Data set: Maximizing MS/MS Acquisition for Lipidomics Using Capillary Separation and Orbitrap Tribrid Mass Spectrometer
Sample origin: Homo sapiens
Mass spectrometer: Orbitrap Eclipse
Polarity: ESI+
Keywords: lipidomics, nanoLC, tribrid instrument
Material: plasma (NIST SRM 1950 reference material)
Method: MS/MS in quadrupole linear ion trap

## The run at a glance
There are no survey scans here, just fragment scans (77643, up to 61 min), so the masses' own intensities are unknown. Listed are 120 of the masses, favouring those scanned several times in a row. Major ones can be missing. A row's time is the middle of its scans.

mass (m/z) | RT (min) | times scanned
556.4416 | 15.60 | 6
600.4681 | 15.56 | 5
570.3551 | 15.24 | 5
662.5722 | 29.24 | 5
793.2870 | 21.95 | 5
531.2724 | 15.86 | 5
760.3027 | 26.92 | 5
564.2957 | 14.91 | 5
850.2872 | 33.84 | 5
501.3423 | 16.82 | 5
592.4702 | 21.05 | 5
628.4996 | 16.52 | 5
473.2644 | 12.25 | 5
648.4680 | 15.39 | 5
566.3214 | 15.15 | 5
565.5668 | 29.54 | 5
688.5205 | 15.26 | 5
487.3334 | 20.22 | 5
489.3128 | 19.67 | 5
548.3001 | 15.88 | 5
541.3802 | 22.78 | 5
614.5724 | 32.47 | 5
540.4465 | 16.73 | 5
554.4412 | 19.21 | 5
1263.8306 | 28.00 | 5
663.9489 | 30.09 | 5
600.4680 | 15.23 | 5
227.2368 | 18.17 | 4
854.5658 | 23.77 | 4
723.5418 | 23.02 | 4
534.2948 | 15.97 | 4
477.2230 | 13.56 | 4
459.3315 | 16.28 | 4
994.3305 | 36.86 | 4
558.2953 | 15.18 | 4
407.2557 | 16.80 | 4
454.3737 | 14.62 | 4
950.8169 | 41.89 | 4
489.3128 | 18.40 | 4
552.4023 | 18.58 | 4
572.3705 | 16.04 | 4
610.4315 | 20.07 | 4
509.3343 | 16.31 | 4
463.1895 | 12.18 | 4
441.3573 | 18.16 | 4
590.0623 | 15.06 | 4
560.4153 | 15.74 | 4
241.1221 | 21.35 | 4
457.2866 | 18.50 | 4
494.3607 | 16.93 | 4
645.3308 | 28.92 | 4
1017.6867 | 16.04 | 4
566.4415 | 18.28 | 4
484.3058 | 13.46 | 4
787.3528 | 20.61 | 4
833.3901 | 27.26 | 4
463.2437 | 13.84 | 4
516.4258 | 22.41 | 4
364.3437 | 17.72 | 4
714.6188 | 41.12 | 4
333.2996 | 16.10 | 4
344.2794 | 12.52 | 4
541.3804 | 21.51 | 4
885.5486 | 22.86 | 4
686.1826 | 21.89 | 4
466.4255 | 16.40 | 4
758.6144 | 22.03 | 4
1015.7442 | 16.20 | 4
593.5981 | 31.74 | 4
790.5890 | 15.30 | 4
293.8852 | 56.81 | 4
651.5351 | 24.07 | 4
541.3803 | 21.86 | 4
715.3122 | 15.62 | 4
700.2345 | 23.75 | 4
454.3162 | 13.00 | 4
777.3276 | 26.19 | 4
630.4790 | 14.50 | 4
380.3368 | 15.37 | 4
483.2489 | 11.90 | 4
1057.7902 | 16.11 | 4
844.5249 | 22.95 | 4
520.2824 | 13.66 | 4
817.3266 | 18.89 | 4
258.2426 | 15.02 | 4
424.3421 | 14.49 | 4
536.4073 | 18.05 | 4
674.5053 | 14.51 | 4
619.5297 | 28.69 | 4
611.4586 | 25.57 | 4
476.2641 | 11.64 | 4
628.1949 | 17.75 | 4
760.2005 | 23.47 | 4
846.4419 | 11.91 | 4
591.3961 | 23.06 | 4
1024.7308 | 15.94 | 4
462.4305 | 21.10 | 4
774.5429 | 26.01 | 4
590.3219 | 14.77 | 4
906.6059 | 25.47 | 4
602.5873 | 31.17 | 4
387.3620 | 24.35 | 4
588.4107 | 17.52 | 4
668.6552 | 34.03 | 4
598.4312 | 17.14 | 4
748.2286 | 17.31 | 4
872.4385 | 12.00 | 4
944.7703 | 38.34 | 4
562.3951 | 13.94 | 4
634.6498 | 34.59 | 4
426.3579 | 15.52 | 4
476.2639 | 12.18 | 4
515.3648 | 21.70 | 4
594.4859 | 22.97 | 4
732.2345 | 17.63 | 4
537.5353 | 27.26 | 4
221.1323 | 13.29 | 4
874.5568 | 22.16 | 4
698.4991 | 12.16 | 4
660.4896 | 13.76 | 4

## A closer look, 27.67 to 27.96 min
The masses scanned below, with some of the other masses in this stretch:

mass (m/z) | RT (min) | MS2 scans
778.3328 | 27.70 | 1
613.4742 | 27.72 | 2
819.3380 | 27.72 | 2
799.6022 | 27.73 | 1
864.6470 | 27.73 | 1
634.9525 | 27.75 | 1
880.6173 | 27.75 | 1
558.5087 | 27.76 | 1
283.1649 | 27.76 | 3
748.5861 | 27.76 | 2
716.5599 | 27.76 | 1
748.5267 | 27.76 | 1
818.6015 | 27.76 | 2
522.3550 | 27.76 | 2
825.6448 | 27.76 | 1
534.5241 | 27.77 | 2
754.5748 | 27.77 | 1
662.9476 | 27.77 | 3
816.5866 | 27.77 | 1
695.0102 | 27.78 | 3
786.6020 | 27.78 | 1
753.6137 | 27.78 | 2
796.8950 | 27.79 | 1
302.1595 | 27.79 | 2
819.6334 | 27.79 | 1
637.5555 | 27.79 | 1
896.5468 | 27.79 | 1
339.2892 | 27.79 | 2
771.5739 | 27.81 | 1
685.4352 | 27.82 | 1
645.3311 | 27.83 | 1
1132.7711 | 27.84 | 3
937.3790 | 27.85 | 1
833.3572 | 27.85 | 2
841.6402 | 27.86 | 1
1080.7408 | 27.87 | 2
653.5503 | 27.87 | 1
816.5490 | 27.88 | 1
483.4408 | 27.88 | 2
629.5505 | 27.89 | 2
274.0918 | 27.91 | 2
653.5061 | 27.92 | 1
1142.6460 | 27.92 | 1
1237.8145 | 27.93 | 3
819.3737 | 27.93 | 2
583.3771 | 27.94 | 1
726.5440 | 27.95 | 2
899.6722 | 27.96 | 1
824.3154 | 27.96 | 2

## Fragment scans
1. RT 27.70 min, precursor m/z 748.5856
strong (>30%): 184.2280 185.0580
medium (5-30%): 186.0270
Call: The ion is C41H83NO8P+. A better scan would help confirm this. Some main peaks are unassigned, so the spectrum may be mixed.

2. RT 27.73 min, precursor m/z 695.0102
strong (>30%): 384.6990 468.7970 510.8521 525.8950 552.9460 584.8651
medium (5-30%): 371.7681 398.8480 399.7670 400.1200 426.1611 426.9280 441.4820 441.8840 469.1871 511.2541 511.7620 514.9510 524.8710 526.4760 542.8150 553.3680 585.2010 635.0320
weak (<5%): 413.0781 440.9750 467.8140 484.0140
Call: Reads as inorganic or metal-containing ion. Confidence 0.65.

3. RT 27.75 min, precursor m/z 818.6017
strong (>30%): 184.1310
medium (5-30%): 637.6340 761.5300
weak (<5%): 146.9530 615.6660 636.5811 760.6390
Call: C46H86NNaO7P+; most likely C46H86NO7P as [M+Na]+. No structure assigned. Confidence 0.85. Likely class: Glycerophospholipids. A better scan would help confirm this.
Peak formulas, by exact mass: 184.1310 C8H19NNaO2+ | 761.5300 C42H77NNaO7P+•

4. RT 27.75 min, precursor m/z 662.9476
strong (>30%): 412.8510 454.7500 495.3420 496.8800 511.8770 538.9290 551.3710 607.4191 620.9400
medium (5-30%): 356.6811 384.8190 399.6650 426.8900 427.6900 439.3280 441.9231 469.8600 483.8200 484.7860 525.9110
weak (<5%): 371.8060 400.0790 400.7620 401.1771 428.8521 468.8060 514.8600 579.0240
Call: Reads as inorganic or metal-containing ion. Confidence 0.65.

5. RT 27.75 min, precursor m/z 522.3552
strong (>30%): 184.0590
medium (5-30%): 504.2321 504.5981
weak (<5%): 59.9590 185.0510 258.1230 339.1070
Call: Ion formula probably C26H53NO7P+. A better scan would help confirm this. Confidence 0.85.
Peak formulas, by exact mass: 184.0590 C8H10NO4+

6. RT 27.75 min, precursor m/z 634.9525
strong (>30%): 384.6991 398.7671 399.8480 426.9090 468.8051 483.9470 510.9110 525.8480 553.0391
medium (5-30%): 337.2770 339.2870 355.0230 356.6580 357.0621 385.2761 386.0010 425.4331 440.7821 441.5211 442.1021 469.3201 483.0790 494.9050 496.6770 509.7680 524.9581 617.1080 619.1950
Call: Reads as inorganic or metal-containing ion. Confidence 0.65.

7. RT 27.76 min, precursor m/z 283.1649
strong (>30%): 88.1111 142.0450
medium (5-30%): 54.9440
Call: Ion formula probably C14H23N2O4+. A better scan would help confirm this. Some main peaks are unassigned, so the spectrum may be mixed.

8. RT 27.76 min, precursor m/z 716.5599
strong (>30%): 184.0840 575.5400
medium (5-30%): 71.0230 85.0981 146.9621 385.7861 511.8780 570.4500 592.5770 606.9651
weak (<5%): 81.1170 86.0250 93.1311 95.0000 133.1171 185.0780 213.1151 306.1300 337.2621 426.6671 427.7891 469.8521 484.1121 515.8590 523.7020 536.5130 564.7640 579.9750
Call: Ion formula probably C40H79NO7P+. Confidence 0.83.
Peak formulas, by exact mass: 575.5400 C38H71O3+

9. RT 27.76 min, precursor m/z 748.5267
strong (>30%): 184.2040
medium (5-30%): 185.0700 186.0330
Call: Ion formula probably C43H75NO7P+. A better scan would help confirm this. Some main peaks are unassigned, so the spectrum may be mixed.

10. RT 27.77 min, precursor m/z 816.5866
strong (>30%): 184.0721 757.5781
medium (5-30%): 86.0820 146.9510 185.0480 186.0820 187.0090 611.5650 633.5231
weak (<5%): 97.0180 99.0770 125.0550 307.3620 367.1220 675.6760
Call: Ion formula probably C46H84NNaO7P+. Another ion of the same compound would help confirm this. Confidence 0.80.
Peak formulas, by exact mass: 633.5231 C43H69O3+

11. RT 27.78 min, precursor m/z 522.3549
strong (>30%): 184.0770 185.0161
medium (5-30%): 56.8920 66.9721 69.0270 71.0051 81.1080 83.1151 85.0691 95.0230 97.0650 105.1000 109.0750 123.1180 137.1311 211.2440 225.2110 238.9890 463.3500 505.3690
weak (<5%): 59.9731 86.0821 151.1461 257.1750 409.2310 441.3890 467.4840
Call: Ion formula probably C26H53NO7P+.

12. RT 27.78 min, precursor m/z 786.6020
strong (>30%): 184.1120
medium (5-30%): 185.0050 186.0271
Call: Ion formula probably C44H85NO8P+. Confidence 0.71.
Peak formulas, by exact mass: 184.1120 C13H14N+

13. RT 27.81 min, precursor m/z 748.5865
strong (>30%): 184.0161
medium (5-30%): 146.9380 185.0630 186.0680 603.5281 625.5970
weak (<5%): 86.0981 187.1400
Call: Tentatively the lipid PC 33:0 (C41H82NO8P, [M+H]+). A better scan would help confirm this. Confidence 0.54.
Peak formulas, by exact mass: 184.0161 C7H7NO3P+

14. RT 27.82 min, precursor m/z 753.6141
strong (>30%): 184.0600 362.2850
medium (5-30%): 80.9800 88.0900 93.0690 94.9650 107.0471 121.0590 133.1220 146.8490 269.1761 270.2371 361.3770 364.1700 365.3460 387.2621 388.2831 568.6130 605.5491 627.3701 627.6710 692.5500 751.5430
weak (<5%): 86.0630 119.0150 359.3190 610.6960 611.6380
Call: Not annotated.

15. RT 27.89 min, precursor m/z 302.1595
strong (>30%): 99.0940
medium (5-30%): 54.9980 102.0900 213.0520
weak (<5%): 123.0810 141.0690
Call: Ion formula probably C14H24NO6+. A better scan would help confirm this. Some main peaks are unassigned, so the spectrum may be mixed.

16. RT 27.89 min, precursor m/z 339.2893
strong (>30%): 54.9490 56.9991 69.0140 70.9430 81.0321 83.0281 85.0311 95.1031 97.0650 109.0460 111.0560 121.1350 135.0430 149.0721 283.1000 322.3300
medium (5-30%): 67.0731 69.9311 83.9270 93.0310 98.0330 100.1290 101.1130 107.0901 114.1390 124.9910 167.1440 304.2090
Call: Unassigned.

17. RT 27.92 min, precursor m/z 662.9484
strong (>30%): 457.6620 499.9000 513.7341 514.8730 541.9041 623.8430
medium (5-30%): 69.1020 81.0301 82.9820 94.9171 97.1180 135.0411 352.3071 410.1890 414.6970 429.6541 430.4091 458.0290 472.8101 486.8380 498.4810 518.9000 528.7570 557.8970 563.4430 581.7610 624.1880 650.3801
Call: Reads as inorganic or metal-containing ion. Confidence 0.65.

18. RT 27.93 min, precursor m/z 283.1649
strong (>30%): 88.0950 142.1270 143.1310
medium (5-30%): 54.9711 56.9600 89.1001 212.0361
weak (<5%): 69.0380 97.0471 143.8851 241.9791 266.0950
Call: Ion formula probably C14H23N2O4+. A better scan would help confirm this. Some main peaks are unassigned, so the spectrum may be mixed.

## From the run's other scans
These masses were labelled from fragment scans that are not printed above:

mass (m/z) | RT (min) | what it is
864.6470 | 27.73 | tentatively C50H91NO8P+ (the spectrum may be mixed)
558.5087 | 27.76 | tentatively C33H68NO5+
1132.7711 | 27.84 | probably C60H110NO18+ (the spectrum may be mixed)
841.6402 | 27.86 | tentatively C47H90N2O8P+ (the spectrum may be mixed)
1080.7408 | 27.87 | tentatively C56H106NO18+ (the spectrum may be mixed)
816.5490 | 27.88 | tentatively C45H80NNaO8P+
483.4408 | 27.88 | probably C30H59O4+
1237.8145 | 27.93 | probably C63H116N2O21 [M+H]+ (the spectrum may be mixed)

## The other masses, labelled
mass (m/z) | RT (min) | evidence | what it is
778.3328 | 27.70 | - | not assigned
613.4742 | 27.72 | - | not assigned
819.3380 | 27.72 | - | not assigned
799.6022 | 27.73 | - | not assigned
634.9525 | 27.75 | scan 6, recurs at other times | probably an inorganic or metal-containing ion (perhaps background, or a peak's tail)
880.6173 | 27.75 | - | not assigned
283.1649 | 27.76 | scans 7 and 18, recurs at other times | tentatively C14H23N2O4+ (the spectrum may be mixed) (perhaps background, or a peak's tail)
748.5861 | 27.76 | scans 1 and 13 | tentatively PC 33:0, C41H82NO8P [M+H]+
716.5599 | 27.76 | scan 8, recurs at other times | tentatively C40H79NO7P+ (perhaps background, or a peak's tail)
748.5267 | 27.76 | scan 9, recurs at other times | tentatively C43H75NO7P+ (the spectrum may be mixed) (perhaps background, or a peak's tail)
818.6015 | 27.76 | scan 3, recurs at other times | probably C46H86NO7P [M+Na]+ (perhaps background, or a peak's tail)
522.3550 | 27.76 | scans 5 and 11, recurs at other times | tentatively C26H53NO7P+ (perhaps background, or a peak's tail)
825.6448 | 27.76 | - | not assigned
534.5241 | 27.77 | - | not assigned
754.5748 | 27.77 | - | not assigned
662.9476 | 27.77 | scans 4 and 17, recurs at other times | probably an inorganic or metal-containing ion (perhaps background, or a peak's tail)
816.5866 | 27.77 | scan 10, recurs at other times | tentatively C46H84NNaO7P+ (perhaps background, or a peak's tail)
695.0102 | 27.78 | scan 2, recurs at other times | probably an inorganic or metal-containing ion (perhaps background, or a peak's tail)
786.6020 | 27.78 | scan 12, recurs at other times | tentatively C44H85NO8P+ (perhaps background, or a peak's tail)
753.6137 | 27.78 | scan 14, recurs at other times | not assigned (perhaps background, or a peak's tail)
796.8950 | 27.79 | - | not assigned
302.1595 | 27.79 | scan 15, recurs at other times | tentatively C14H24NO6+ (the spectrum may be mixed) (perhaps background, or a peak's tail)
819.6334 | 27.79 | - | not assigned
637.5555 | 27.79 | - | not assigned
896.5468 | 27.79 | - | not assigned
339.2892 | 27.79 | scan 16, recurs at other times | not assigned (perhaps background, or a peak's tail)
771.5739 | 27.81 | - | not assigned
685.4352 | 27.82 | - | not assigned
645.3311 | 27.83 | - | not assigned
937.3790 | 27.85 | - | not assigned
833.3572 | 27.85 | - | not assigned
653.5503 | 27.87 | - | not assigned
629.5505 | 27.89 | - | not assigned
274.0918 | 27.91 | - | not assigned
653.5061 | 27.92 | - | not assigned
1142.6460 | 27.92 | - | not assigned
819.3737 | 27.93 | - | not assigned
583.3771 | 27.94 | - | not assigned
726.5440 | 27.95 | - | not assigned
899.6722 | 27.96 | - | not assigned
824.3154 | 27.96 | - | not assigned